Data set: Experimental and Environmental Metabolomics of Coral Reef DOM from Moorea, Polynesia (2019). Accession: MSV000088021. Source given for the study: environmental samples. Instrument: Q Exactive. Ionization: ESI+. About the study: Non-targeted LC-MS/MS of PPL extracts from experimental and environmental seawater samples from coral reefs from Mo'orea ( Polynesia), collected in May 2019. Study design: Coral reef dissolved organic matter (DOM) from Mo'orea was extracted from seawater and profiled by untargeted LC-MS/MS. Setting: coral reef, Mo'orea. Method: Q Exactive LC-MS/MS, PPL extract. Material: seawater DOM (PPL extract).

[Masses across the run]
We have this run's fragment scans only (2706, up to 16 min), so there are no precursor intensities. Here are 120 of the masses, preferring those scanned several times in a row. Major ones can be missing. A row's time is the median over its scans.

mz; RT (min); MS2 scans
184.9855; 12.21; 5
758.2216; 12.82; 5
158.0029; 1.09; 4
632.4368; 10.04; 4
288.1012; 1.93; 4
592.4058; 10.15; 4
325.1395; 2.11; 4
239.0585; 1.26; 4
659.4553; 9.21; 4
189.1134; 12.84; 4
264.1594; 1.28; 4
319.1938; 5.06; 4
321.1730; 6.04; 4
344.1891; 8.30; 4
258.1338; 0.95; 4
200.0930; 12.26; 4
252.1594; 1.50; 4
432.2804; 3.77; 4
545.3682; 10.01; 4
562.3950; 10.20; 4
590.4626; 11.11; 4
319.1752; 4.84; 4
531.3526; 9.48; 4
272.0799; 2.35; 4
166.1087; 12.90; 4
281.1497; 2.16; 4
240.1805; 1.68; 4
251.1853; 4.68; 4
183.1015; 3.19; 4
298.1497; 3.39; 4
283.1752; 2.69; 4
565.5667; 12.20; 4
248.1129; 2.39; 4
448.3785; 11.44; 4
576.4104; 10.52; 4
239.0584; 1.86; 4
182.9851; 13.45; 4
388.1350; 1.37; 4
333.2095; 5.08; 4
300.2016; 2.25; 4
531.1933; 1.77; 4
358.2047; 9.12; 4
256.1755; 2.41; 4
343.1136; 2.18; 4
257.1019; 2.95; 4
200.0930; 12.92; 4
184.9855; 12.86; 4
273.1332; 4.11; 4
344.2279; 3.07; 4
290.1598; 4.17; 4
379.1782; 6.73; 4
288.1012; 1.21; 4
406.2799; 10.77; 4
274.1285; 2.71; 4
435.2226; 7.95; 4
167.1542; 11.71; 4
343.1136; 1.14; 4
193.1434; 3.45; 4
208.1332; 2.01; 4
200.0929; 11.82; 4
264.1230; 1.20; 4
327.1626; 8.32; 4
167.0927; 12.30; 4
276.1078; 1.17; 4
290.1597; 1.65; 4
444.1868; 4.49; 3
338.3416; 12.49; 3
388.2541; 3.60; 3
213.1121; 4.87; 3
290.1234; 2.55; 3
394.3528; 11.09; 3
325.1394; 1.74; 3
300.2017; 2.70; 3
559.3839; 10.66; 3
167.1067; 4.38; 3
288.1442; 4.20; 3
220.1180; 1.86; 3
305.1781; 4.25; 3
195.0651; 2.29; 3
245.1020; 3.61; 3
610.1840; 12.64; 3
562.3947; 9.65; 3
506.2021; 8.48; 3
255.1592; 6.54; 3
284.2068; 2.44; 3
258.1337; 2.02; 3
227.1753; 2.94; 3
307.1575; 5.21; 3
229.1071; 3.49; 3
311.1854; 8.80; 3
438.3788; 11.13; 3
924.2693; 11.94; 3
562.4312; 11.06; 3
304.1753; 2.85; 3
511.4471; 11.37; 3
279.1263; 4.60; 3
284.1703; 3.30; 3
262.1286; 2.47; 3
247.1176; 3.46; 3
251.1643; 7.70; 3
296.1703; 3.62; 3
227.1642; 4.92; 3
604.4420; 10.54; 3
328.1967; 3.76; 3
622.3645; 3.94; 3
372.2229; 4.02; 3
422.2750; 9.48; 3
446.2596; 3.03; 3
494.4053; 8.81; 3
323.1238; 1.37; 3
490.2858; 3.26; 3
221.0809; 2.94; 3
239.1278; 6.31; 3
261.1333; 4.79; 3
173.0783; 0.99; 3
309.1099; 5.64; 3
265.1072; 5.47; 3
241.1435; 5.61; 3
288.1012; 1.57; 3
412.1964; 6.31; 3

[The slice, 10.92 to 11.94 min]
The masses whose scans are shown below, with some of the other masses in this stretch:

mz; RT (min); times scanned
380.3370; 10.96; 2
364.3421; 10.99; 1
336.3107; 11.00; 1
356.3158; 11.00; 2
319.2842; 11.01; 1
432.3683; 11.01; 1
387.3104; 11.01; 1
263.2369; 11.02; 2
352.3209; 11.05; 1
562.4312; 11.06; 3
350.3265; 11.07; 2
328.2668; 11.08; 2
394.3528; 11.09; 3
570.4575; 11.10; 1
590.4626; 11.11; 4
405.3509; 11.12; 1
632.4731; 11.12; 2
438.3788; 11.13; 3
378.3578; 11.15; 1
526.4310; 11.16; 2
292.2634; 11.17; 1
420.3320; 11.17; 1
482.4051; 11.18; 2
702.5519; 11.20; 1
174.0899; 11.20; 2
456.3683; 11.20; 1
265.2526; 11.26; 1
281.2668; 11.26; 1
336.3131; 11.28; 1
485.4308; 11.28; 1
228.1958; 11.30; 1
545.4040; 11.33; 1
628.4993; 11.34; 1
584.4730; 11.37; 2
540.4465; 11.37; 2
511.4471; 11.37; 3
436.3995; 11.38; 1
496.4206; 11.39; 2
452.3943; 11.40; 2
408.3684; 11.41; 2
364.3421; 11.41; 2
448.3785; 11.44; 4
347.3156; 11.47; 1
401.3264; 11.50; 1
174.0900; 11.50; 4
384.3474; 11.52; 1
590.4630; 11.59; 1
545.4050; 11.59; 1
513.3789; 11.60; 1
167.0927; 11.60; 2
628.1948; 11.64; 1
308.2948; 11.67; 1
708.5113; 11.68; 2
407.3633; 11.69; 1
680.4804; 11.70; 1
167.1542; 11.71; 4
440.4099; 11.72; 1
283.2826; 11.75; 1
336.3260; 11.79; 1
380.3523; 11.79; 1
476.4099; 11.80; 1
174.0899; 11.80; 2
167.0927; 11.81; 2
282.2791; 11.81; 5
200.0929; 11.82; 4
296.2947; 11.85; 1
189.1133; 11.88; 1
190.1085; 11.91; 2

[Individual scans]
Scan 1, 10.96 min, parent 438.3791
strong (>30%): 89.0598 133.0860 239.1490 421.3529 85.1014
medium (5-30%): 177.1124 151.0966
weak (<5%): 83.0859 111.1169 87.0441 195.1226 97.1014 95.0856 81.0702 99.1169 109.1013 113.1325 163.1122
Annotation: Likely formula C23H48O6 ([M+NH4]+, ion C23H52NO6+). (p = 0.98).
Assigned peaks: 83.0859 C6H11+; 85.1014 C6H13+; 87.0441 C4H7O2+; 111.1169 C8H15+; 151.0966 C6H15O4+; 195.1226 C8H19O5+; 239.1490 C10H23O6+; 421.3529 C23H49O6+ loss of NH3

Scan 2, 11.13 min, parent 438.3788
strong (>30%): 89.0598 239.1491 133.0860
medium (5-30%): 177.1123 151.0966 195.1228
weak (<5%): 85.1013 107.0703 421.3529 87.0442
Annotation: Likely formula C23H48O6 ([M+NH4]+, ion C23H52NO6+). (p = 0.89). Class: Organooxygen compounds.
Chance of each structure for C23H48O6 [M+NH4]+: 2-[2-[2-[2-(2-tridecoxyethoxy)ethoxy]ethoxy]ethoxy]ethanol, CCCCCCCCCCCCCOCCOCCOCCOCCOCCO, p=20%; CCCCCCCCCCCC(C)OCCOCCOCCOCCOCCO (in silico), p=11%; none of these, p=69%
Assigned peaks: 151.0966 C6H15O4+; 195.1228 C8H19O5+; 239.1491 C10H23O6+

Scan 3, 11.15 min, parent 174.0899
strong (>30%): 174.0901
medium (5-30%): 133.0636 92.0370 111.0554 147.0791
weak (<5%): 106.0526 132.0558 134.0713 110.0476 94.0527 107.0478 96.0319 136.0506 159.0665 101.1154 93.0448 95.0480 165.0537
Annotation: Neutral losses: HCN to 147.0791. Low-mass fragments fit 134.0713 C7H8N3+, 132.0558 C7H6N3+.

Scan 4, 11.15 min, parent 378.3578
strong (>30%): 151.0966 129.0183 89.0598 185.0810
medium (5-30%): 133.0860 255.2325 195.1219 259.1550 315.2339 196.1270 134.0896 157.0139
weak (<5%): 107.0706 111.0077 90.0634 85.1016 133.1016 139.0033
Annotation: Likely formula C21H44O4 ([M+NH4]+, ion C21H48NO4+). (p = 0.93). Class: Organooxygen compounds.
Chance of each structure for C21H44O4 [M+NH4]+: 2-[2-(2-pentadecoxyethoxy)ethoxy]ethanol, CCCCCCCCCCCCCCCOCCOCCOCCO, p=46%; none of these, p=54%
Assigned peaks: 107.0706 C4H11O3+; 151.0966 C6H15O4+

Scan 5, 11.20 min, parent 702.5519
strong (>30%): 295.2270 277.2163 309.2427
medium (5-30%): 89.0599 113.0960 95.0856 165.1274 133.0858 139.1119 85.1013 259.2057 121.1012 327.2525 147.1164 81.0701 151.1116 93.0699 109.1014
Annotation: Ranked ion formulas (unconfirmed): C39H76NO9+ 0.87. Top candidate: [M+H]+ of C39H75NO9. Assuming C39H76NO9+: fragments: 327.2525 C19H35O4+, 309.2427 C19H33O3+, 295.2270 C18H31O3+, 277.2163 C18H29O2+, 259.2057 C18H27O+, 165.1274 C11H17O+, 151.1116 C10H15O+, 147.1164 C11H15+, 139.1119 C9H15O+, 113.0960 C7H13O+, 109.1014 C8H13+, 95.0856 C7H11+, 93.0699 C7H9+, 85.1013 C6H13+, 81.0701 C6H9+.

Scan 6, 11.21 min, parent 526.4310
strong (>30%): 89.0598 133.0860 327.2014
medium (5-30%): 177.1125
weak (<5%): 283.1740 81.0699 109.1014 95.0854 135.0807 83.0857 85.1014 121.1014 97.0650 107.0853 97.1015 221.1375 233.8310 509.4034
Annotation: Likely formula C27H56O8 ([M+NH4]+, ion C27H60NO8+). (p = 0.97). Class: Organooxygen compounds.
Chance of each structure for C27H56O8 [M+NH4]+: CCCCCCCCCCCCCOCCOCCOCCOCCOCCOCCOCCO, p=19%; CCCCCCCCCCCC(C)OCCOCCOCCOCCOCCOCCOCCO (in silico), p=10%; none of these, p=71%
Assigned peaks: 81.0699 C6H9+; 327.2014 C14H31O8+

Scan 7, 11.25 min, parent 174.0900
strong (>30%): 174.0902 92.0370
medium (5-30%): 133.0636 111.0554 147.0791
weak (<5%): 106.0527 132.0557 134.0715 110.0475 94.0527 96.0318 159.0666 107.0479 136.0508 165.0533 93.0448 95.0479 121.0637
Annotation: Neutral losses: HCN to 147.0791. Low-mass fragments fit 134.0715 C7H8N3+, 132.0557 C7H6N3+.

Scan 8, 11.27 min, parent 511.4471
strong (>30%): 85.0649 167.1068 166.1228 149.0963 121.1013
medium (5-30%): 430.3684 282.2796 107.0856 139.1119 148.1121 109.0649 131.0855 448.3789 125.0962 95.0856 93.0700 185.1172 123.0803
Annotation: Ion formula probably C30H59N2O4+. (p = 0.65).
Assigned peaks: 85.0649 C5H9O+; 93.0700 C7H9+; 95.0856 C7H11+; 107.0856 C8H11+; 109.0649 C7H9O+; 123.0803 C8H11O+; 125.0962 C8H13O+; 131.0855 C10H11+; 139.1119 C9H15O+; 148.1121 C10H14N+; 149.0963 C10H13O+; 166.1228 C10H16NO+; 167.1068 C10H15O2+; 185.1172 C10H17O3+; 282.2796 C18H36NO+; 430.3684 C28H48NO2+; 448.3789 C28H50NO3+

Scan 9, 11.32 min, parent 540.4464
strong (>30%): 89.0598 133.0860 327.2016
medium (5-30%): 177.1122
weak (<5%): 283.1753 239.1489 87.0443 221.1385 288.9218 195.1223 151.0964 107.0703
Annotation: Tentatively CCCCCCCCCCCCCCOCCOCCOCCOCCOCCOCCOCCO or a related isomer (C28H58O8, [M+NH4]+). (p = 0.61). Class: Organooxygen compounds.
Assigned peaks: 327.2016 C14H31O8+

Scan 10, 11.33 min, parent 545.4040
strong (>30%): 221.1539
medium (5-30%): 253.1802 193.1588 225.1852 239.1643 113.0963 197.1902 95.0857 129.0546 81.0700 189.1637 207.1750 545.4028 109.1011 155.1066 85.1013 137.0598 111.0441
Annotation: Comes out with scan 9, and the two masses fit one molecule, C28H58O8, as [M+NH4]+ there and [M+Na]+ here. Tentatively CCCCCCCCCCCCCCOCCOCCOCCOCCOCCOCCOCCO or a related isomer (C28H58O8, [M+Na]+). (p = 0.52). Class: Organooxygen compounds. Another ion of the same compound would help confirm this.
Assigned peaks: 81.0700 C6H9+; 85.1013 C6H13+; 95.0857 C7H11+; 109.1011 C8H13+; 111.0441 C6H7O2+; 113.0963 C7H13O+; 129.0546 C6H9O3+; 137.0598 C8H9O2+; 155.1066 C9H15O2+; 189.1637 C14H21+; 193.1588 C13H21O+; 197.1902 C13H25O+; 207.1750 C14H23O+; 221.1539 C14H21O2+; 225.1852 C14H25O2+; 239.1643 C14H23O3+; 253.1802 C15H25O3+; 545.4028 C28H58NaO8+ precursor

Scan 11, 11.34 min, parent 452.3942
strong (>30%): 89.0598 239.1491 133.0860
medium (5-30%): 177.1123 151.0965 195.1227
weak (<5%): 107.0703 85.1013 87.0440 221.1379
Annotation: [M+NH4]+ of C24H50O6; probably CCCCCCCCCCCCCCOCCOCCOCCOCCOCCO or a near isomer. (p = 0.75). Class: Organooxygen compounds.
Assigned peaks: 151.0965 C6H15O4+; 195.1227 C8H19O5+; 239.1491 C10H23O6+

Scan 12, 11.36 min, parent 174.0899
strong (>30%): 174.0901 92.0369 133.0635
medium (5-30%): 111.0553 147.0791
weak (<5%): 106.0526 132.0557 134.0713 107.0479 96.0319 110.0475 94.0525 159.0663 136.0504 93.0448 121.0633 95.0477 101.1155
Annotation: Neutral losses: HCN to 147.0791. Low-mass fragments fit 134.0713 C7H8N3+, 132.0557 C7H6N3+.

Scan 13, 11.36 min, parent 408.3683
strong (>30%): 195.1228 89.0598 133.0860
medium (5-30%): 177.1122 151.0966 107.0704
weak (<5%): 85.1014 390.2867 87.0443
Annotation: Tentatively 2-[2-[2-(2-tetradecoxyethoxy)ethoxy]ethoxy]ethanol, CCCCCCCCCCCCCCOCCOCCOCCOCCO or a related isomer (C22H46O5, [M+NH4]+). (p = 0.65). Class: Organooxygen compounds.
Assigned peaks: 107.0704 C4H11O3+; 151.0966 C6H15O4+; 195.1228 C8H19O5+

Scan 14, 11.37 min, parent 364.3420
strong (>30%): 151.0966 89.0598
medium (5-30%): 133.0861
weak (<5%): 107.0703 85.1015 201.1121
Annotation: Tentatively 2-[2-(2-tetradecoxyethoxy)ethoxy]ethanol, CCCCCCCCCCCCCCOCCOCCOCCO or a related isomer (C20H42O4, [M+NH4]+). (p = 0.60). Class: Organooxygen compounds.
Assigned peaks: 151.0966 C6H15O4+

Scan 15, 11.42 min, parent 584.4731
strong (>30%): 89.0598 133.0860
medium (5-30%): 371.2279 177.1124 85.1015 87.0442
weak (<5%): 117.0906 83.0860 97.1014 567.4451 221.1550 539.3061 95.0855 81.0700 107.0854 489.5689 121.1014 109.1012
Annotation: Tentatively CCCCCCCCCCCCCCOCCOCCOCCOCCOCCOCCOCCOCCO or a related isomer (C30H62O9, [M+NH4]+). (p = 0.59). Class: Organooxygen compounds.
Assigned peaks: 83.0860 C6H11+; 85.1015 C6H13+; 87.0442 C4H7O2+; 89.0598 C4H9O2+; 97.1014 C7H13+; 117.0906 C6H13O2+; 133.0860 C6H13O3+; 177.1124 C8H17O4+; 371.2279 C16H35O9+

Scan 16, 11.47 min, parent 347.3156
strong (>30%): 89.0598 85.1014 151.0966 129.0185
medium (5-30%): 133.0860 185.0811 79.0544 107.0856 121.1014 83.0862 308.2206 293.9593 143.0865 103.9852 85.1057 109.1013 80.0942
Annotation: Elutes with scan 14, and the two masses fit one molecule, C20H42O4, as [M+NH4]+ there and [M+H]+ here. Tentatively 2-[2-(2-tetradecoxyethoxy)ethoxy]ethanol, CCCCCCCCCCCCCCOCCOCCOCCO or a related isomer (C20H42O4, [M+H]+). (p = 0.58). Class: Organooxygen compounds.
Assigned peaks: 79.0544 C6H7+; 83.0862 C6H11+; 85.1014 C6H13+; 107.0856 C8H11+; 109.1013 C8H13+; 151.0966 C6H15O4+

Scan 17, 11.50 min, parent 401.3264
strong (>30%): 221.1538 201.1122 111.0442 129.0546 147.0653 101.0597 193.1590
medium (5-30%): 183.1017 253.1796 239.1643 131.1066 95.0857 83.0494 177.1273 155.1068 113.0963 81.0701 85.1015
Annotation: Ranked ion formulas (unconfirmed): C23H45O5+ 0.65. Top candidate: [M+H]+ of C23H44O5. Assuming C23H45O5+: assigned product ions: 201.1122 C10H17O4+, 193.1590 C13H21O+, 183.1017 C10H15O3+, 177.1273 C12H17O+, 155.1068 C9H15O2+, 147.0653 C6H11O4+, 131.1066 C7H15O2+, 129.0546 C6H9O3+, 113.0963 C7H13O+, 111.0442 C6H7O2+, 101.0597 C5H9O2+, 95.0857 C7H11+, 85.1015 C6H13+, 83.0494 C5H7O+, 81.0701 C6H9+.

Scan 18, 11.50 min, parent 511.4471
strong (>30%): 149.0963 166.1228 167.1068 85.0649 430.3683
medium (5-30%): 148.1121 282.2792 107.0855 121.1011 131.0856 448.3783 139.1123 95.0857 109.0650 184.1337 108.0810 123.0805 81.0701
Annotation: Ion formula probably C30H59N2O4+. (p = 0.65).
Assigned peaks: 81.0701 C6H9+; 85.0649 C5H9O+; 95.0857 C7H11+; 107.0855 C8H11+; 108.0810 C7H10N+; 109.0650 C7H9O+; 123.0805 C8H11O+; 131.0856 C10H11+; 139.1123 C9H15O+; 148.1121 C10H14N+; 149.0963 C10H13O+; 166.1228 C10H16NO+; 167.1068 C10H15O2+; 184.1337 C10H18NO2+; 282.2792 C18H36NO+; 430.3683 C28H48NO2+; 448.3783 C28H50NO3+

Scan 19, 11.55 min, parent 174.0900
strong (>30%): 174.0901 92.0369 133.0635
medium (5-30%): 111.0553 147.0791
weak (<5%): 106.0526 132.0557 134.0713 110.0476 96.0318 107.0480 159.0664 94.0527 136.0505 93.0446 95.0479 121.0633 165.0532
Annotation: Neutral losses: HCN to 147.0791. Low-mass fragments fit 134.0713 C7H8N3+, 132.0557 C7H6N3+.

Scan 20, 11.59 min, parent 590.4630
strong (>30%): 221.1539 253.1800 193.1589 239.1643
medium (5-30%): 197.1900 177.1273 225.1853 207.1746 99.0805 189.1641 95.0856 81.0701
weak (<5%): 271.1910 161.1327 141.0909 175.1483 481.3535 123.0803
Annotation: Ranked ion formulas (unconfirmed): C32H64NO8+ 0.87. Top candidate: [M+NH4]+ of C32H60O8. Assuming C32H64NO8+: fragment formulas: 271.1910 C15H27O4+, 253.1800 C15H25O3+, 239.1643 C14H23O3+, 225.1853 C14H25O2+, 221.1539 C14H21O2+, 207.1746 C14H23O+, 197.1900 C13H25O+, 193.1589 C13H21O+, 189.1641 C14H21+, 177.1273 C12H17O+, 175.1483 C13H19+, 161.1327 C12H17+, 141.0909 C8H13O2+, 99.0805 C6H11O+, 95.0856 C7H11+, 81.0701 C6H9+.

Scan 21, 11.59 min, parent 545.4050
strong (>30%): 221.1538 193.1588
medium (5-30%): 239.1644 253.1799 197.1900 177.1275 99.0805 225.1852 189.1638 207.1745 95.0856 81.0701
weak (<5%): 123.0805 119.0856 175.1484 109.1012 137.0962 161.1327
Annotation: Ion formula probably C30H57O8+. (p = 0.88).
Assigned peaks: 81.0701 C6H9+; 95.0856 C7H11+; 99.0805 C6H11O+; 109.1012 C8H13+; 119.0856 C9H11+; 123.0805 C8H11O+; 137.0962 C9H13O+; 161.1327 C12H17+; 175.1484 C13H19+; 177.1275 C12H17O+; 189.1638 C14H21+; 193.1588 C13H21O+; 197.1900 C13H25O+; 207.1745 C14H23O+; 221.1538 C14H21O2+; 225.1852 C14H25O2+; 239.1644 C14H23O3+; 253.1799 C15H25O3+

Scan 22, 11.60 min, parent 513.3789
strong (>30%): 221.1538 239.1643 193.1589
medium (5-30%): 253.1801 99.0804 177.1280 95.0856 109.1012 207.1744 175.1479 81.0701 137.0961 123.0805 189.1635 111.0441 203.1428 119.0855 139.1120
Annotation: Ranked ion formulas (unconfirmed): C29H53O7+ 0.84. Top candidate: [M+H]+ of C29H52O7. Assuming C29H53O7+: fragment formulas: 253.1801 C15H25O3+, 239.1643 C14H23O3+, 221.1538 C14H21O2+, 207.1744 C14H23O+, 203.1428 C14H19O+, 193.1589 C13H21O+, 189.1635 C14H21+, 177.1280 C12H17O+, 175.1479 C13H19+, 139.1120 C9H15O+, 137.0961 C9H13O+, 123.0805 C8H11O+, 119.0855 C9H11+, 111.0441 C6H7O2+, 109.1012 C8H13+, 99.0804 C6H11O+, 95.0856 C7H11+, 81.0701 C6H9+.

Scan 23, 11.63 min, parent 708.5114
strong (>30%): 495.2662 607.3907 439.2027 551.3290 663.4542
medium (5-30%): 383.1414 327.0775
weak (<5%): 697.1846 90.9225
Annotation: Likely siloxane background ion. A better scan would help confirm this. (p = 0.93)

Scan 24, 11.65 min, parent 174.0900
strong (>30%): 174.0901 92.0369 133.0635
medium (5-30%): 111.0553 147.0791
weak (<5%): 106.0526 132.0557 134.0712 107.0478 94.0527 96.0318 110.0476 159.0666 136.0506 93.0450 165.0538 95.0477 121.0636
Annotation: Neutral losses: HCN to 147.0791. Low-mass fragments fit 134.0712 C7H8N3+, 132.0557 C7H6N3+.

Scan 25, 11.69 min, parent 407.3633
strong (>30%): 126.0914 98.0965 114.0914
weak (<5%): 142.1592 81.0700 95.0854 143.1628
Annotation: The ion is C25H47N2O2+. (p = 0.99).
Assigned peaks: 98.0965 C6H12N+; 114.0914 C6H12NO+; 126.0914 C7H12NO+

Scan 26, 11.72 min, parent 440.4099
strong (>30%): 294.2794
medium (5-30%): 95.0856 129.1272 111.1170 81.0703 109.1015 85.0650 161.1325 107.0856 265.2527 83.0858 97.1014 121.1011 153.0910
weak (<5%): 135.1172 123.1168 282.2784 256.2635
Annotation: Likely formula C27H53NO3 ([M+H]+, ion C27H54NO3+). (p = 0.79).
Assigned peaks: 81.0703 C6H9+; 83.0858 C6H11+; 85.0650 C5H9O+; 95.0856 C7H11+; 97.1014 C7H13+; 107.0856 C8H11+; 109.1015 C8H13+; 111.1170 C8H15+; 123.1168 C9H15+; 129.1272 C8H17O+; 135.1172 C10H15+; 153.0910 C9H13O2+; 161.1325 C12H17+; 256.2635 C16H34NO+; 265.2527 C18H33O+; 282.2784 C18H36NO+; 294.2794 C19H36NO+

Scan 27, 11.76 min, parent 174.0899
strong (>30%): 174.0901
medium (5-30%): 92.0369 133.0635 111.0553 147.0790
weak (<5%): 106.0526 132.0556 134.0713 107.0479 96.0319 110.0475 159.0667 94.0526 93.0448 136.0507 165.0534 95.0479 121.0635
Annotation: Neutral losses: HCN to 147.0790. Low-mass fragments fit 134.0713 C7H8N3+, 132.0556 C7H6N3+.

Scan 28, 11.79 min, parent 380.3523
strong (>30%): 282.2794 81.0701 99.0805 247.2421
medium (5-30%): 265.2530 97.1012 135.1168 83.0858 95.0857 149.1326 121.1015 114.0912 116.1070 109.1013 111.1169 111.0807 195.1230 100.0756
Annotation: Ion formula probably C24H46NO2+. (p = 0.86).
Assigned peaks: 81.0701 C6H9+; 83.0858 C6H11+; 95.0857 C7H11+; 97.1012 C7H13+; 99.0805 C6H11O+; 100.0756 C5H10NO+; 109.1013 C8H13+; 111.0807 C7H11O+; 111.1169 C8H15+; 114.0912 C6H12NO+; 116.1070 C6H14NO+; 135.1168 C10H15+; 149.1326 C11H17+; 247.2421 C18H31+; 265.2530 C18H33O+; 282.2794 C18H36NO+ loss of C6H10O

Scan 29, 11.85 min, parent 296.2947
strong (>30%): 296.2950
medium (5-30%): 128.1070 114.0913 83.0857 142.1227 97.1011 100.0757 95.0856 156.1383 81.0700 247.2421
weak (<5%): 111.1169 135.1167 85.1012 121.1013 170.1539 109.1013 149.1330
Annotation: Likely formula C19H37NO ([M+H]+, ion C19H38NO+). (p = 0.80).
Assigned peaks: 81.0700 C6H9+; 83.0857 C6H11+; 85.1012 C6H13+; 95.0856 C7H11+; 97.1011 C7H13+; 100.0757 C5H10NO+; 109.1013 C8H13+; 111.1169 C8H15+; 114.0913 C6H12NO+; 128.1070 C7H14NO+; 135.1167 C10H15+; 142.1227 C8H16NO+; 149.1330 C11H17+; 156.1383 C9H18NO+; 170.1539 C10H20NO+; 247.2421 C18H31+; 296.2950 C19H38NO+ precursor

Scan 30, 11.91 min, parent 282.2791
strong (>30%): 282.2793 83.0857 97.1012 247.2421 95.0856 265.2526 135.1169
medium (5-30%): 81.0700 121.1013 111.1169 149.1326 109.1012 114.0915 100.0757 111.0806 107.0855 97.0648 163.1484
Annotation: A weak lead: FA 18:1 amide, C18H35NO, [M+H]+. (p = 0.64).
Assigned peaks: 81.0700 C6H9+; 83.0857 C6H11+; 95.0856 C7H11+; 97.0648 C6H9O+; 97.1012 C7H13+; 100.0757 C5H10NO+; 107.0855 C8H11+; 109.1012 C8H13+; 111.0806 C7H11O+; 111.1169 C8H15+; 114.0915 C6H12NO+; 135.1169 C10H15+; 149.1326 C11H17+; 247.2421 C18H31+ loss of H2O + NH3; 265.2526 C18H33O+ loss of NH3; 282.2793 C18H36NO+ precursor

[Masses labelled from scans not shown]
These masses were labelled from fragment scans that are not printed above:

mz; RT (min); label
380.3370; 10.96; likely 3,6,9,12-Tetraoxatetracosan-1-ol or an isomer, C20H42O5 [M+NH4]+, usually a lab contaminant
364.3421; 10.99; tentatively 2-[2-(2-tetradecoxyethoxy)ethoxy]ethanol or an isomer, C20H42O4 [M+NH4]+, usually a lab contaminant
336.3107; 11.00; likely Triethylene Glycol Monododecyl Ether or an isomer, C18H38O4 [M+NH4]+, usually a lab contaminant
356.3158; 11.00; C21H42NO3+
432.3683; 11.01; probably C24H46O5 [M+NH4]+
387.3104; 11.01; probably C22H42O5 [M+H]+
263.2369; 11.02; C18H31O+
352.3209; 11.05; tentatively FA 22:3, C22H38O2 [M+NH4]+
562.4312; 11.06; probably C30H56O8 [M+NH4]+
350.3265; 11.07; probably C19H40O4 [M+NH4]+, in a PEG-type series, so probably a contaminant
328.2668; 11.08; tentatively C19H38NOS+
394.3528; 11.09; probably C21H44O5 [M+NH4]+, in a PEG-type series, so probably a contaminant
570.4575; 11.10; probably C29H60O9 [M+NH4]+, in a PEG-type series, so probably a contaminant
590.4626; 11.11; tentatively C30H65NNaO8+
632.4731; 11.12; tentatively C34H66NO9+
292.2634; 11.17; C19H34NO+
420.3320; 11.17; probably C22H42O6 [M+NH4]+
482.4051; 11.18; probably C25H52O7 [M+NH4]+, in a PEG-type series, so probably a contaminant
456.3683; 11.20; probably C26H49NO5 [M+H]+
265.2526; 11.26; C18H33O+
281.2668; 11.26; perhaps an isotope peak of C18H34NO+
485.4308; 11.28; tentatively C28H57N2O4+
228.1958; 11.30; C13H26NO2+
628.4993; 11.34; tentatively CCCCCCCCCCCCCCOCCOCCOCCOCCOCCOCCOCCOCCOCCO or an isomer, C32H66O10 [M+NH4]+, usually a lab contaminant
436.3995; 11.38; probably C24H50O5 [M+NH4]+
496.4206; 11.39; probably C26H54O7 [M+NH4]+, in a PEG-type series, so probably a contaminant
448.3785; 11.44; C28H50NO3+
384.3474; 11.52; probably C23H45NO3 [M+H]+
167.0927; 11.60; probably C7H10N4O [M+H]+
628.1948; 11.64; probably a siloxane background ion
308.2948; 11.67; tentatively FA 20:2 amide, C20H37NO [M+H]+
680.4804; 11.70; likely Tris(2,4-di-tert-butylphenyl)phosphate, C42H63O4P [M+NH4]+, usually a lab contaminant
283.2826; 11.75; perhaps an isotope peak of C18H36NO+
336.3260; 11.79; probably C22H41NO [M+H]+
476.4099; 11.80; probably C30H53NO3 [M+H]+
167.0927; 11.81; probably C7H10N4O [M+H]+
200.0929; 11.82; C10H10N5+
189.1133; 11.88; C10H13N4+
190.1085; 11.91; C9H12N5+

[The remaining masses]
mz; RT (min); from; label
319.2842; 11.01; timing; probably [M+H]+ of the molecule that gives 336.3107 (likely Triethylene Glycol Monododecyl Ether or an isomer), usually a lab contaminant
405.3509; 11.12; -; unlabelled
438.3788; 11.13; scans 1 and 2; probably C23H48O6 [M+NH4]+, in a PEG-type series, so probably a contaminant
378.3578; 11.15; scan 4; probably C21H44O4 [M+NH4]+
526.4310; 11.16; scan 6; probably C27H56O8 [M+NH4]+, in a PEG-type series, so probably a contaminant
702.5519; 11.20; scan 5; unlabelled
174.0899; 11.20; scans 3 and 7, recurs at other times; unlabelled (perhaps background, or a peak's tail)
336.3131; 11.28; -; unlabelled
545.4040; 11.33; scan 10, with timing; probably [M+Na]+ of the molecule that gives 540.4465 (tentatively CCCCCCCCCCCCCCOCCOCCOCCOCCOCCOCCOCCO or an isomer), usually a lab contaminant
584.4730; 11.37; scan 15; tentatively CCCCCCCCCCCCCCOCCOCCOCCOCCOCCOCCOCCOCCO or an isomer, C30H62O9 [M+NH4]+, usually a lab contaminant
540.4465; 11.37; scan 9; tentatively CCCCCCCCCCCCCCOCCOCCOCCOCCOCCOCCOCCO or an isomer, C28H58O8 [M+NH4]+, usually a lab contaminant
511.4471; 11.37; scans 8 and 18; tentatively C30H59N2O4+
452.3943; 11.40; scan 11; likely CCCCCCCCCCCCCCOCCOCCOCCOCCOCCO or an isomer, C24H50O6 [M+NH4]+, usually a lab contaminant
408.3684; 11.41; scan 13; tentatively 2-[2-[2-(2-tetradecoxyethoxy)ethoxy]ethoxy]ethanol or an isomer, C22H46O5 [M+NH4]+, usually a lab contaminant
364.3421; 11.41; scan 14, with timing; probably [M+NH4]+ of the molecule that gives 347.3156 (tentatively 2-[2-(2-tetradecoxyethoxy)ethoxy]ethanol or an isomer), usually a lab contaminant
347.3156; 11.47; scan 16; tentatively 2-[2-(2-tetradecoxyethoxy)ethoxy]ethanol or an isomer, C20H42O4 [M+H]+, usually a lab contaminant
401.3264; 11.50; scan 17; unlabelled
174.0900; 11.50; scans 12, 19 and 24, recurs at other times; unlabelled (perhaps background, or a peak's tail)
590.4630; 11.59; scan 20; unlabelled
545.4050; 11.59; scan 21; tentatively C30H57O8+
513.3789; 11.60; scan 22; unlabelled
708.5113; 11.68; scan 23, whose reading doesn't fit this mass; unlabelled
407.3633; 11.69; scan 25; C25H47N2O2+
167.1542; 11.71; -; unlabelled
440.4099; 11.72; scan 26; probably C27H53NO3 [M+H]+
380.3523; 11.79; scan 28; tentatively C24H46NO2+
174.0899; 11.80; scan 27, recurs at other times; unlabelled (perhaps background, or a peak's tail)
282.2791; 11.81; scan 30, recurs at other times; tentatively FA 18:1 amide, C18H35NO [M+H]+, usually a lab contaminant (perhaps background, or a peak's tail)
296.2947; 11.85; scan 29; probably C19H37NO [M+H]+

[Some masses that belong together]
- At 11.00 min, 2 masses probably come from one molecule, likely Triethylene Glycol Monododecyl Ether or an isomer (C18H38O4), usually a lab contaminant: 336.3107 [M+NH4]+ and 319.2842 [M+H]+.
- At 11.37 min, 2 masses probably come from one molecule, tentatively CCCCCCCCCCCCCCOCCOCCOCCOCCOCCOCCOCCO or an isomer (C28H58O8), usually a lab contaminant: 540.4465 [M+NH4]+ and 545.4040 [M+Na]+.
- At 11.47 min, 2 masses probably come from one molecule, tentatively 2-[2-(2-tetradecoxyethoxy)ethoxy]ethanol or an isomer (C20H42O4), usually a lab contaminant: 347.3156 [M+H]+ and 364.3421 [M+NH4]+.